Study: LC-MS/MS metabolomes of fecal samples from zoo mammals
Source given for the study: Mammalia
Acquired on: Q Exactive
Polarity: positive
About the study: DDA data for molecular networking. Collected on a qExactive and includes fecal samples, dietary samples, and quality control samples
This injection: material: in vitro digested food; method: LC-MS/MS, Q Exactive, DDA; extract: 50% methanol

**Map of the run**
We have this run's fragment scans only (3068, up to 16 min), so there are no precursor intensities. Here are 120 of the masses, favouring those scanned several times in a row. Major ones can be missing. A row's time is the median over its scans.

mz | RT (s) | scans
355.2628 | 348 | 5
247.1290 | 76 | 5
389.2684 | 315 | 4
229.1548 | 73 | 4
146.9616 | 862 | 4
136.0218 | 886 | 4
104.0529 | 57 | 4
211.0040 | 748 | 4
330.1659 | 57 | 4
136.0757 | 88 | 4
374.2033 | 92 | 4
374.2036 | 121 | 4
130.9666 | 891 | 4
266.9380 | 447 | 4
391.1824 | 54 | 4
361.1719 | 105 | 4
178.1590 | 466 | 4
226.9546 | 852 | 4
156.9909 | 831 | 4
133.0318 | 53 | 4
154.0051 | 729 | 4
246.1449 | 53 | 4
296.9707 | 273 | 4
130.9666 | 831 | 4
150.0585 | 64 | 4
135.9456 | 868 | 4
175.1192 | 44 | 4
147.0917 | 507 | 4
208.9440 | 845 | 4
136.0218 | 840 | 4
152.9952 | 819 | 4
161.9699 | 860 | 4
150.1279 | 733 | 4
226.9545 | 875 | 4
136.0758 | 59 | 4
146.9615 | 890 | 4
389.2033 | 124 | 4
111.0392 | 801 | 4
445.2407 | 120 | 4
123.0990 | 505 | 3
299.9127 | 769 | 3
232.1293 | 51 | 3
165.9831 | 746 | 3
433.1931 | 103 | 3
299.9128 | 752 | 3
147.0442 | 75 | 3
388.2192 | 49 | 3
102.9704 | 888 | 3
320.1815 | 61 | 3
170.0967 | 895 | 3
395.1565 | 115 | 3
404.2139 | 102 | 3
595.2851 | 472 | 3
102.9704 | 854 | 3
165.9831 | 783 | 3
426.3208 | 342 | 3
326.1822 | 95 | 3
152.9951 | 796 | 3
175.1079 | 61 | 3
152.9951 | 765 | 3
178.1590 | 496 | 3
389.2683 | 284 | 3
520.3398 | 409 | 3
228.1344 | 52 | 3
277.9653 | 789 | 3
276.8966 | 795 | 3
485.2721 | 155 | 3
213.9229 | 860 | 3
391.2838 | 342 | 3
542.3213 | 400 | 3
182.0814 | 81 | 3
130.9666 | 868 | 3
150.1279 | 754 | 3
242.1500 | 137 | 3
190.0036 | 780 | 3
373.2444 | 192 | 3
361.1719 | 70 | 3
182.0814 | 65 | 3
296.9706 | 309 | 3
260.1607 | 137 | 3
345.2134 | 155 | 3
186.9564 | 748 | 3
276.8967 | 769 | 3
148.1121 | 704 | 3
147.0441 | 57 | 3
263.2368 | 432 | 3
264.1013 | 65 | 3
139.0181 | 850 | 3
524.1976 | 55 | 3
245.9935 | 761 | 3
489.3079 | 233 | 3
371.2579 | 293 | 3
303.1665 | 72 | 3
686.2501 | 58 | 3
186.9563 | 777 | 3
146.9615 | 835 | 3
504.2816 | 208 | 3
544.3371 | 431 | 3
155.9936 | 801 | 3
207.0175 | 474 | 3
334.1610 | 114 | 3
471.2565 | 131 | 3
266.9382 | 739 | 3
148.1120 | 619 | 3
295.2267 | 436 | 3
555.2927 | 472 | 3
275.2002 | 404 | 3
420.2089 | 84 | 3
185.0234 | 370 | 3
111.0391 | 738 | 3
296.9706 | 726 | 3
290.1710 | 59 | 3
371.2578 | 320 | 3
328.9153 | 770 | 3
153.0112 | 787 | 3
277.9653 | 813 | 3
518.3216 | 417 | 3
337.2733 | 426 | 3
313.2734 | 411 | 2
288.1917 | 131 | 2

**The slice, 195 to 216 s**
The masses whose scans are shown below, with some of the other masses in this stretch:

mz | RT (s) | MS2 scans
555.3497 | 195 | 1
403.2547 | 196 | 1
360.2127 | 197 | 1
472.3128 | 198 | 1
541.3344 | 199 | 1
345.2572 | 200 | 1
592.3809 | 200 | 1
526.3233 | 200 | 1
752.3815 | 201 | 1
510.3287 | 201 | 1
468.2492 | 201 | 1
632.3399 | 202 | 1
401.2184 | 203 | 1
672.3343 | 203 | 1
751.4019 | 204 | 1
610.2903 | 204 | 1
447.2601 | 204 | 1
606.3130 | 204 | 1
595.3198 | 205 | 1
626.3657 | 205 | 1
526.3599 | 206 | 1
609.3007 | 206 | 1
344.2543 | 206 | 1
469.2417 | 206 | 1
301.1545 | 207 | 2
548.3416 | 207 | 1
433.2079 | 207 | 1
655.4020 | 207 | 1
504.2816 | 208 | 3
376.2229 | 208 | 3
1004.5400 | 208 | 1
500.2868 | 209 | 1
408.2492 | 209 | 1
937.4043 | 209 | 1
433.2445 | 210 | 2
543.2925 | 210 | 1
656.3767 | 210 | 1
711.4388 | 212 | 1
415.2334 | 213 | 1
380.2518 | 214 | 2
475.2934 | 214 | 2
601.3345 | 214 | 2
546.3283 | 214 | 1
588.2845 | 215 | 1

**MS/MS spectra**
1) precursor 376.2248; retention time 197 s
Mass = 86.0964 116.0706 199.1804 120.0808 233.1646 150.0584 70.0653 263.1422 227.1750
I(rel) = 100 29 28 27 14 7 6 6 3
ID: Tentatively Leu-Phe-Pro, CC(C)CC(N)C(=O)NC(Cc1ccccc1)C(=O)N1CCCC1C(=O)O or a related isomer (C20H29N3O4, [M+H]+). Confidence 0.52.
Assigned peaks: 263.1422 = C19H19O+; 233.1646 = C14H21N2O+; 199.1804 = C11H23N2O+; 120.0808 = C8H10N+; 116.0706 = C5H10NO2+; 86.0964 = C5H12N+; 70.0653 = C4H8N+
Possible structures for C20H29N3O4 [M+H]+ (probability): Leu-Phe-Pro, CC(C)CC(N)C(=O)NC(Cc1ccccc1)C(=O)N1CCCC1C(=O)O 25%; Ile-Phe-Pro, CCC(C)C(N)C(=O)NC(Cc1ccccc1)C(=O)N1CCCC1C(=O)O 9%; Phe-Leu-Pro, CC(C)CC(NC(=O)C(N)Cc1ccccc1)C(=O)N1CCCC1C(=O)O 4%; Phe-Ile-Pro, CCC(C)C(NC(=O)C(N)Cc1ccccc1)C(=O)N1CCCC1C(=O)O 4%; something else 58%

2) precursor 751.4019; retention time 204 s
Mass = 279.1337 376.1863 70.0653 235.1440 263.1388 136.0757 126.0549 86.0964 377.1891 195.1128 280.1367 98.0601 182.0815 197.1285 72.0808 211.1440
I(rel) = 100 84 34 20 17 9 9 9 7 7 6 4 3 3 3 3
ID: The ion is C39H55N6O9+. Confidence 0.96. Class: Polypeptides.
Assigned peaks: 376.1863 = C19H26N3O5+; 279.1337 = C14H19N2O4+; 263.1388 = C14H19N2O3+; 235.1440 = C13H19N2O2+; 195.1128 = C10H15N2O2+; 136.0757 = C8H10NO+; 126.0549 = C6H8NO2+; 98.0601 = C5H8NO+; 86.0964 = C5H12N+; 70.0653 = C4H8N+

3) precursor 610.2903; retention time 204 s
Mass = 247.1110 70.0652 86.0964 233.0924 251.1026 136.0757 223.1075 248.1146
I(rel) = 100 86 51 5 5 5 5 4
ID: The ion is C28H44N5O8S+. Confidence 0.98. Class: Polypeptides.
Assigned peaks: 251.1026 = C12H15N2O4+; 233.0924 = C12H13N2O3+; 223.1075 = C11H15N2O3+; 136.0757 = C8H10NO+; 86.0964 = C5H12N+; 70.0652 = C4H8N+

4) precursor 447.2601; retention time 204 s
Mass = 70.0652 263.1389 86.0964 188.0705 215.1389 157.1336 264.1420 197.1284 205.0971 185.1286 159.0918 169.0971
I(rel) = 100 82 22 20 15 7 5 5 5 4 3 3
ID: C23H35N4O5+; most likely C23H34N4O5 as [M+H]+. No structure assigned. Confidence 0.96. Class: Polypeptides.
Assigned peaks: 263.1389 = C14H19N2O3+; 215.1389 = C10H19N2O3+; 205.0971 = C11H13N2O2+; 197.1284 = C10H17N2O2+; 188.0705 = C11H10NO2+; 185.1286 = C9H17N2O2+; 157.1336 = C8H17N2O+; 86.0964 = C5H12N+; 70.0652 = C4H8N+

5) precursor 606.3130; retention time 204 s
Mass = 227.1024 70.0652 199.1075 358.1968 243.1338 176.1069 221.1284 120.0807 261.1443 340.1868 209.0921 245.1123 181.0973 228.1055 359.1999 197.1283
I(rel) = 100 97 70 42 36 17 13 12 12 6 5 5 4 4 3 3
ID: C29H44N5O9+; most likely C29H43N5O9 as [M+H]+. No structure assigned. Confidence 0.99.
Assigned peaks: 358.1968 = C16H28N3O6+; 340.1868 = C16H26N3O5+; 261.1443 = C11H21N2O5+; 245.1123 = C10H17N2O5+; 243.1338 = C11H19N2O4+; 227.1024 = C10H15N2O4+; 221.1284 = C12H17N2O2+; 209.0921 = C10H13N2O3+; 199.1075 = C9H15N2O3+; 181.0973 = C9H13N2O2+; 176.1069 = C11H14NO+; 120.0807 = C8H10N+; 70.0652 = C4H8N+

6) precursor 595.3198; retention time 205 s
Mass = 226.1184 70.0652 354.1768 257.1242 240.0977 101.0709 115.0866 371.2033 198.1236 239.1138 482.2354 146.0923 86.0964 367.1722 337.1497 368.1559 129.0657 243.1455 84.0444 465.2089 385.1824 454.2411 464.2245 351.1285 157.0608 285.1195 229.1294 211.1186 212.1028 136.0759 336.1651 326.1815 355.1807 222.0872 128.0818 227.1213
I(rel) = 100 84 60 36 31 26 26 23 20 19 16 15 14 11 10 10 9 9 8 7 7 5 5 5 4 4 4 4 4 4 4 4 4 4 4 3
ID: Best ion formula, uncertain: C26H43N8O8+. Confidence 0.80.
Assigned peaks: 482.2354 = C20H32N7O7+; 465.2089 = C20H29N6O7+; 464.2245 = C20H30N7O6+; 454.2411 = C19H32N7O6+; 385.1824 = C15H25N6O6+; 371.2033 = C15H27N6O5+; 368.1559 = C15H22N5O6+; 367.1722 = C15H23N6O5+; 354.1768 = C15H24N5O5+; 337.1497 = C15H21N4O5+; 285.1195 = C11H17N4O5+; 257.1242 = C10H17N4O4+; 243.1455 = C10H19N4O3+; 240.0977 = C10H14N3O4+; 239.1138 = C10H15N4O3+; 229.1294 = C9H17N4O3+; 226.1184 = C10H16N3O3+; 212.1028 = C9H14N3O3+; 211.1186 = C9H15N4O2+; 198.1236 = C9H16N3O2+; 157.0608 = C6H9N2O3+; 146.0923 = C5H12N3O2+; 129.0657 = C5H9N2O2+; 115.0866 = C5H11N2O+; 101.0709 = C4H9N2O+; 86.0964 = C5H12N+; 84.0444 = C4H6NO+; 70.0652 = C4H8N+

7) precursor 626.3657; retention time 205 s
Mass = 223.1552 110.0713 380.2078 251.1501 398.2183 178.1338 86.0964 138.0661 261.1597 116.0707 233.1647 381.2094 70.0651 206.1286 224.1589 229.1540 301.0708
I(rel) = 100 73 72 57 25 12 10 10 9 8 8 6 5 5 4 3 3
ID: C32H48N7O6+; most likely C32H47N7O6 as [M+H]+. No structure assigned. Confidence 0.99. Class: Polypeptides.
Assigned peaks: 398.2183 = C21H28N5O3+; 261.1597 = C15H21N2O2+; 251.1501 = C12H19N4O2+; 233.1647 = C14H21N2O+; 223.1552 = C11H19N4O+; 206.1286 = C11H16N3O+; 178.1338 = C10H16N3+; 138.0661 = C6H8N3O+; 116.0707 = C5H10NO2+; 110.0713 = C5H8N3+; 86.0964 = C5H12N+; 70.0651 = C4H8N+

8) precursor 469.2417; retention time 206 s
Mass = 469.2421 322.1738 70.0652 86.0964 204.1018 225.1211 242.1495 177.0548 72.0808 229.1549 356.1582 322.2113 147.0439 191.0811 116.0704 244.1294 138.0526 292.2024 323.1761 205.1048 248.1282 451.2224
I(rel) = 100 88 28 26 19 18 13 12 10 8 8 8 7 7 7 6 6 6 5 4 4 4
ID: Comes out with scan 4, and together they fit one molecule, C23H34N4O5, as [M+H]+ there and [M+Na]+ here. The ion is then C23H34N4NaO5+.
Assigned peaks: 469.2421 = C23H34N4NaO5+ precursor; 356.1582 = C17H23N3NaO4+; 322.1738 = C14H25N3NaO4+; 292.2024 = C16H26N3O2+; 248.1282 = C14H18NO3+; 244.1294 = C10H18N3O4+; 242.1495 = C11H20N3O3+; 229.1549 = C11H21N2O3+; 225.1211 = C9H18N2NaO3+; 204.1018 = C12H14NO2+; 191.0811 = C10H11N2O2+; 177.0548 = C10H9O3+; 147.0439 = C9H7O2+; 138.0526 = C5H9NNaO2+; 116.0704 = C5H10NO2+; 86.0964 = C5H12N+; 72.0808 = C4H10N+; 70.0652 = C4H8N+

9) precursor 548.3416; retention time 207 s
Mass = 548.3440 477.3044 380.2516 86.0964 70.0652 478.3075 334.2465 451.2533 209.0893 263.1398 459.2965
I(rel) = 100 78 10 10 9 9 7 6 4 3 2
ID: By mass alone: 86.0964 C5H12N+, 70.0652 C4H8N+. No formula scored well. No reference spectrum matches.

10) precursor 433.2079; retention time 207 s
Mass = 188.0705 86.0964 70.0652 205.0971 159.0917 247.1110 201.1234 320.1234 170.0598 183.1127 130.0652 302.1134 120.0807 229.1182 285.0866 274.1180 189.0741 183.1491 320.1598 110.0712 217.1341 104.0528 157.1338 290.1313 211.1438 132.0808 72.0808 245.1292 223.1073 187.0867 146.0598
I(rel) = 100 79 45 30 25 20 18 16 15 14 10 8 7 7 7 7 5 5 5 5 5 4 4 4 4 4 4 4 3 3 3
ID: Tentatively CCC(C)C(N)C(=O)NC(CC(=O)O)C(=O)NC(Cc1c[nH]c2ccccc12)C(=O)O or a related isomer (C21H28N4O6, [M+H]+). Confidence 0.61. Class: Polypeptides.
Assigned peaks: 320.1598 = C16H22N3O4+; 320.1234 = C15H18N3O5+; 302.1134 = C15H16N3O4+; 285.0866 = C15H13N2O4+; 274.1180 = C14H16N3O3+; 247.1110 = C18H15O+; 229.1182 = C10H17N2O4+; 217.1341 = C13H17N2O+; 205.0971 = C11H13N2O2+; 201.1234 = C9H17N2O3+; 188.0705 = C11H10NO2+; 183.1491 = C10H19N2O+; 183.1127 = C9H15N2O2+; 170.0598 = C11H8NO+; 159.0917 = C10H11N2+; 157.1338 = C8H17N2O+; 130.0652 = C9H8N+; 120.0807 = C8H10N+; 110.0712 = C5H8N3+; 86.0964 = C5H12N+; 70.0652 = C4H8N+

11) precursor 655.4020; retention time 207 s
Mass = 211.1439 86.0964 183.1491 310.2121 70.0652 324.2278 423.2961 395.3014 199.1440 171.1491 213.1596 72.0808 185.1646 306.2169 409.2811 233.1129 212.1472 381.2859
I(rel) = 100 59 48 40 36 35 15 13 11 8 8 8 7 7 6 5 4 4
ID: C31H55N6O9+; most likely C31H54N6O9 as [M+H]+. No structure assigned. Confidence 0.99.
Assigned peaks: 409.2811 = C21H37N4O4+; 324.2278 = C17H30N3O3+; 310.2121 = C16H28N3O3+; 306.2169 = C17H28N3O2+; 233.1129 = C9H17N2O5+; 213.1596 = C11H21N2O2+; 211.1439 = C11H19N2O2+; 199.1440 = C10H19N2O2+; 185.1646 = C10H21N2O+; 183.1491 = C10H19N2O+; 171.1491 = C9H19N2O+; 86.0964 = C5H12N+; 72.0808 = C4H10N+; 70.0652 = C4H8N+

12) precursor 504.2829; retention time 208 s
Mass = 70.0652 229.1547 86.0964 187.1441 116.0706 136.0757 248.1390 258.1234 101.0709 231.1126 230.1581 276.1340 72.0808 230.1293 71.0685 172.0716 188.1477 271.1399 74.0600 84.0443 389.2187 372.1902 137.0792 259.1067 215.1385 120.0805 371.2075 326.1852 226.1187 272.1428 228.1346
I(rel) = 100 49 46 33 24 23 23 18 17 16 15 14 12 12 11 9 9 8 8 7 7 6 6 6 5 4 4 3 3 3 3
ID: C25H38N5O6+; most likely C25H37N5O6 as [M+H]+. No structure assigned. Confidence 0.87.
Assigned peaks: 389.2187 = C20H29N4O4+; 276.1340 = C14H18N3O3+; 271.1399 = C11H19N4O4+; 258.1234 = C14H16N3O2+; 248.1390 = C13H18N3O2+; 231.1126 = C13H15N2O2+; 230.1293 = C13H16N3O+; 229.1547 = C11H21N2O3+; 215.1385 = C10H19N2O3+; 187.1441 = C9H19N2O2+; 172.0716 = C6H10N3O3+; 136.0757 = C8H10NO+; 120.0805 = C8H10N+; 116.0706 = C5H10NO2+; 101.0709 = C4H9N2O+; 86.0964 = C5H12N+; 84.0443 = C4H6NO+; 74.0600 = C3H8NO+; 72.0808 = C4H10N+; 70.0652 = C4H8N+
Possible structures for C25H37N5O6 [M+H]+ (probability): CC(C)CC(NC(=O)C(Cc1ccccc1)NC(=O)C(N)CCC(N)=O)C(=O)N1CCCC1C(=O)O (in silico) 6%; CCC(C)C(NC(=O)C(Cc1ccccc1)NC(=O)C(N)CCC(N)=O)C(=O)N1CCCC1C(=O)O (in silico) 4%; something else 90%

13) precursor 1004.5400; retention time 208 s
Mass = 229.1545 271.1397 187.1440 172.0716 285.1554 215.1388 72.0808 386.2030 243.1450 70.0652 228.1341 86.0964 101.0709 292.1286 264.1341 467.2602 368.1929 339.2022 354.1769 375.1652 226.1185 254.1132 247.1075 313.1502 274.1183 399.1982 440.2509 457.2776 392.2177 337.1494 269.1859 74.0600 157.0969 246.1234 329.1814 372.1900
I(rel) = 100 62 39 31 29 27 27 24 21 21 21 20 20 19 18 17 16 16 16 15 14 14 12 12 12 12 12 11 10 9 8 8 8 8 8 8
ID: Best ion formula, uncertain: C46H74N11O14+. Confidence 0.82.
Assigned peaks: 392.2177 = C20H30N3O5+; 337.1494 = C14H25O9+; 292.1286 = C14H18N3O4+; 285.1554 = C12H21N4O4+; 274.1183 = C14H16N3O3+; 271.1397 = C11H19N4O4+; 269.1859 = C14H25N2O3+; 264.1341 = C13H18N3O3+; 254.1132 = C11H16N3O4+; 247.1075 = C13H15N2O3+; 246.1234 = C13H16N3O2+; 243.1450 = C10H19N4O3+; 229.1545 = C11H21N2O3+; 228.1341 = C10H18N3O3+; 226.1185 = C10H16N3O3+; 215.1388 = C10H19N2O3+; 187.1440 = C9H19N2O2+; 172.0716 = C6H10N3O3+; 157.0969 = C7H13N2O2+; 101.0709 = C4H9N2O+; 86.0964 = C5H12N+; 74.0600 = C3H8NO+; 72.0808 = C4H10N+; 70.0652 = C4H8N+

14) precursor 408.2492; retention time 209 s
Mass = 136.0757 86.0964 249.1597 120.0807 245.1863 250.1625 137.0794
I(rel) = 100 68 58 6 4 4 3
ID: Tentatively Tyr-Leu-Ile, CCC(C)C(NC(=O)C(CC(C)C)NC(=O)C(N)Cc1ccc(O)cc1)C(=O)O or a related isomer (C21H33N3O5, [M+H]+). Confidence 0.52.
Assigned peaks: 249.1597 = C14H21N2O2+; 136.0757 = C8H10NO+; 120.0807 = C8H10N+; 86.0964 = C5H12N+
Possible structures for C21H33N3O5 [M+H]+ (probability): Tyr-Leu-Leu, CC(C)CC(NC(=O)C(CC(C)C)NC(=O)C(N)Cc1ccc(O)cc1)C(=O)O 4%; Tyr-Leu-Ile, CCC(C)C(NC(=O)C(CC(C)C)NC(=O)C(N)Cc1ccc(O)cc1)C(=O)O 4%; Neurotensin 11-13, CCC(C)C(NC(=O)C(N)Cc1ccc(O)cc1)C(=O)NC(CC(C)C)C(=O)O 3%; Leu-Tyr-Ile, CCC(C)C(NC(=O)C(Cc1ccc(O)cc1)NC(=O)C(N)CC(C)C)C(=O)O 3%; something else 86%

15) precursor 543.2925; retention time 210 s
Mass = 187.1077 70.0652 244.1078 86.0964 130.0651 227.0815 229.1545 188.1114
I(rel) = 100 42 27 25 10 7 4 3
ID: The ion is C27H39N6O6+. Confidence 0.98. Class: Polypeptides.
Assigned peaks: 244.1078 = C13H14N3O2+; 229.1545 = C11H21N2O3+; 227.0815 = C13H11N2O2+; 187.1077 = C8H15N2O3+; 130.0651 = C9H8N+; 86.0964 = C5H12N+; 70.0652 = C4H8N+

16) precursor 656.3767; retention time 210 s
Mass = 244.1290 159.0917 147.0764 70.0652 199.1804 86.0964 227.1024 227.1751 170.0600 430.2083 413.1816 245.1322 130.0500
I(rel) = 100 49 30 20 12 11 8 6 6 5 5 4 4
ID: Tentatively CCC(C)C(N)C(=O)NC(CC(C)C)C(=O)NC(Cc1c[nH]c2ccccc12)C(=O)N1CCCC1C(=O)NC(CCC(N)=O)C(=O)O or a related isomer (C33H49N7O7, [M+H]+). Confidence 0.52. Class: Polypeptides.
Assigned peaks: 430.2083 = C21H28N5O5+; 413.1816 = C21H25N4O5+; 244.1290 = C10H18N3O4+; 227.1751 = C12H23N2O2+; 227.1024 = C10H15N2O4+; 199.1804 = C11H23N2O+; 170.0600 = C11H8NO+; 159.0917 = C10H11N2+; 147.0764 = C5H11N2O3+; 86.0964 = C5H12N+; 70.0652 = C4H8N+
Possible structures for C33H49N7O7 [M+H]+ (probability): CCC(C)C(N)C(=O)NC(CC(C)C)C(=O)NC(Cc1c[nH]c2ccccc12)C(=O)N1CCCC1C(=O)NC(CCC(N)=O)C(=O)O 20%; CCC(C)C(N)C(=O)NC(C(=O)NC(Cc1c[nH]c2ccccc12)C(=O)N1CCCC1C(=O)NC(CCC(N)=O)C(=O)O)C(C)CC (in silico) 3%; something else 77%

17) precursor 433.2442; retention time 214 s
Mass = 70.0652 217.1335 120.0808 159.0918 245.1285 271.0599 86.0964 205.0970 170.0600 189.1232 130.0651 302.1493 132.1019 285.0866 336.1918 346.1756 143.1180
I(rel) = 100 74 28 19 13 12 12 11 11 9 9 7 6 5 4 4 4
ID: C22H33N4O5+; most likely C22H32N4O5 as [M+H]+. No structure assigned. Confidence 0.97. Class: Polypeptides.
Assigned peaks: 346.1756 = C18H24N3O4+ (C4H9NO lost); 336.1918 = C17H26N3O4+ (C5H7NO lost); 302.1493 = C16H20N3O3+; 245.1285 = C14H17N2O2+; 217.1335 = C13H17N2O+; 205.0970 = C11H13N2O2+; 189.1232 = C8H17N2O3+; 170.0600 = C11H8NO+; 159.0918 = C10H11N2+; 132.1019 = C6H14NO2+; 130.0651 = C9H8N+; 120.0808 = C8H10N+; 86.0964 = C5H12N+; 70.0652 = C4H8N+

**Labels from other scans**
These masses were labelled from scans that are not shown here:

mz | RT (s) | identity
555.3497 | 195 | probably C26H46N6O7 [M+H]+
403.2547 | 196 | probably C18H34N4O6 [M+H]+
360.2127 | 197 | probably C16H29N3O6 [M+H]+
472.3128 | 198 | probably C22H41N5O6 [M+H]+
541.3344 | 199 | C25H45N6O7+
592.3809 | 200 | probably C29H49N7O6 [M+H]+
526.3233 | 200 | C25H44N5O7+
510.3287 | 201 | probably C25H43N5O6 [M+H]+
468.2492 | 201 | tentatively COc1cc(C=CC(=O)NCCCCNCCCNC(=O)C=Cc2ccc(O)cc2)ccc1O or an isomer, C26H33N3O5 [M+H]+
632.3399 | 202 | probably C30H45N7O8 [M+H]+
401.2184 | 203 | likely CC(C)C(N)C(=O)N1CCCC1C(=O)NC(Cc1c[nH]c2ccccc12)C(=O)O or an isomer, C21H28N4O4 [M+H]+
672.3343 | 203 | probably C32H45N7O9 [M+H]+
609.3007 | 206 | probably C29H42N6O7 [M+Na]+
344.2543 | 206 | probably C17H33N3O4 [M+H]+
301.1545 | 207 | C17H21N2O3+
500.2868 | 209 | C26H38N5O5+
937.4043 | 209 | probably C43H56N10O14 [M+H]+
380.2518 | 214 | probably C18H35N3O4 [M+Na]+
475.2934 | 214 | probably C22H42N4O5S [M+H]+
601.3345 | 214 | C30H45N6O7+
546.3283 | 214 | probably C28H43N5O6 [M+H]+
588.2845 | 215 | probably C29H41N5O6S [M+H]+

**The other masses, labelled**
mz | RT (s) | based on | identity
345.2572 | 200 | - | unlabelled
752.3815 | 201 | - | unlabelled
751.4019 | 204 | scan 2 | C39H55N6O9+
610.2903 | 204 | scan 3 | C28H44N5O8S+
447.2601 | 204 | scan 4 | probably C23H34N4O5 [M+H]+
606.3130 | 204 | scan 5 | probably C29H43N5O9 [M+H]+
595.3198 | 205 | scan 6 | tentatively C26H43N8O8+
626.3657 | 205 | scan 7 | probably C32H47N7O6 [M+H]+
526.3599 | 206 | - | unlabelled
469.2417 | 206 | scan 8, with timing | probably [M+Na]+ of the molecule that gives 447.2601 (C23H34N4O5)
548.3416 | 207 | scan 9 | unlabelled
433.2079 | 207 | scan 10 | tentatively CCC(C)C(N)C(=O)NC(CC(=O)O)C(=O)NC(Cc1c[nH]c2ccccc12)C(=O)O or an isomer, C21H28N4O6 [M+H]+
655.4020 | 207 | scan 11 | probably C31H54N6O9 [M+H]+
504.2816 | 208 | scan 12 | probably C25H37N5O6 [M+H]+
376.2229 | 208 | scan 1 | tentatively Leu-Phe-Pro or an isomer, C20H29N3O4 [M+H]+
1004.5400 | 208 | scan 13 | tentatively C46H74N11O14+
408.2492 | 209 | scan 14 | tentatively Tyr-Leu-Ile or an isomer, C21H33N3O5 [M+H]+
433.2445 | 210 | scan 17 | probably C22H32N4O5 [M+H]+
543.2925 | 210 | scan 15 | C27H39N6O6+
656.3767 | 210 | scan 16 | tentatively CCC(C)C(N)C(=O)NC(CC(C)C)C(=O)NC(Cc1c[nH]c2ccccc12)C(=O)N1CCCC1C(=O)NC(CCC(N)=O)C(=O)O or an isomer, C33H49N7O7 [M+H]+
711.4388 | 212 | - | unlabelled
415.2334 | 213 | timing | probably [M+H-H2O]+ of the molecule that gives 433.2445 (C22H32N4O5)

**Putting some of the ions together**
- At 204 s, 2 masses probably come from one molecule, C23H34N4O5: 447.2601 [M+H]+ and 469.2417 [M+Na]+.
- At 210 s, 2 masses probably come from one molecule, C22H32N4O5: 433.2445 [M+H]+ and 415.2334 [M+H-H2O]+.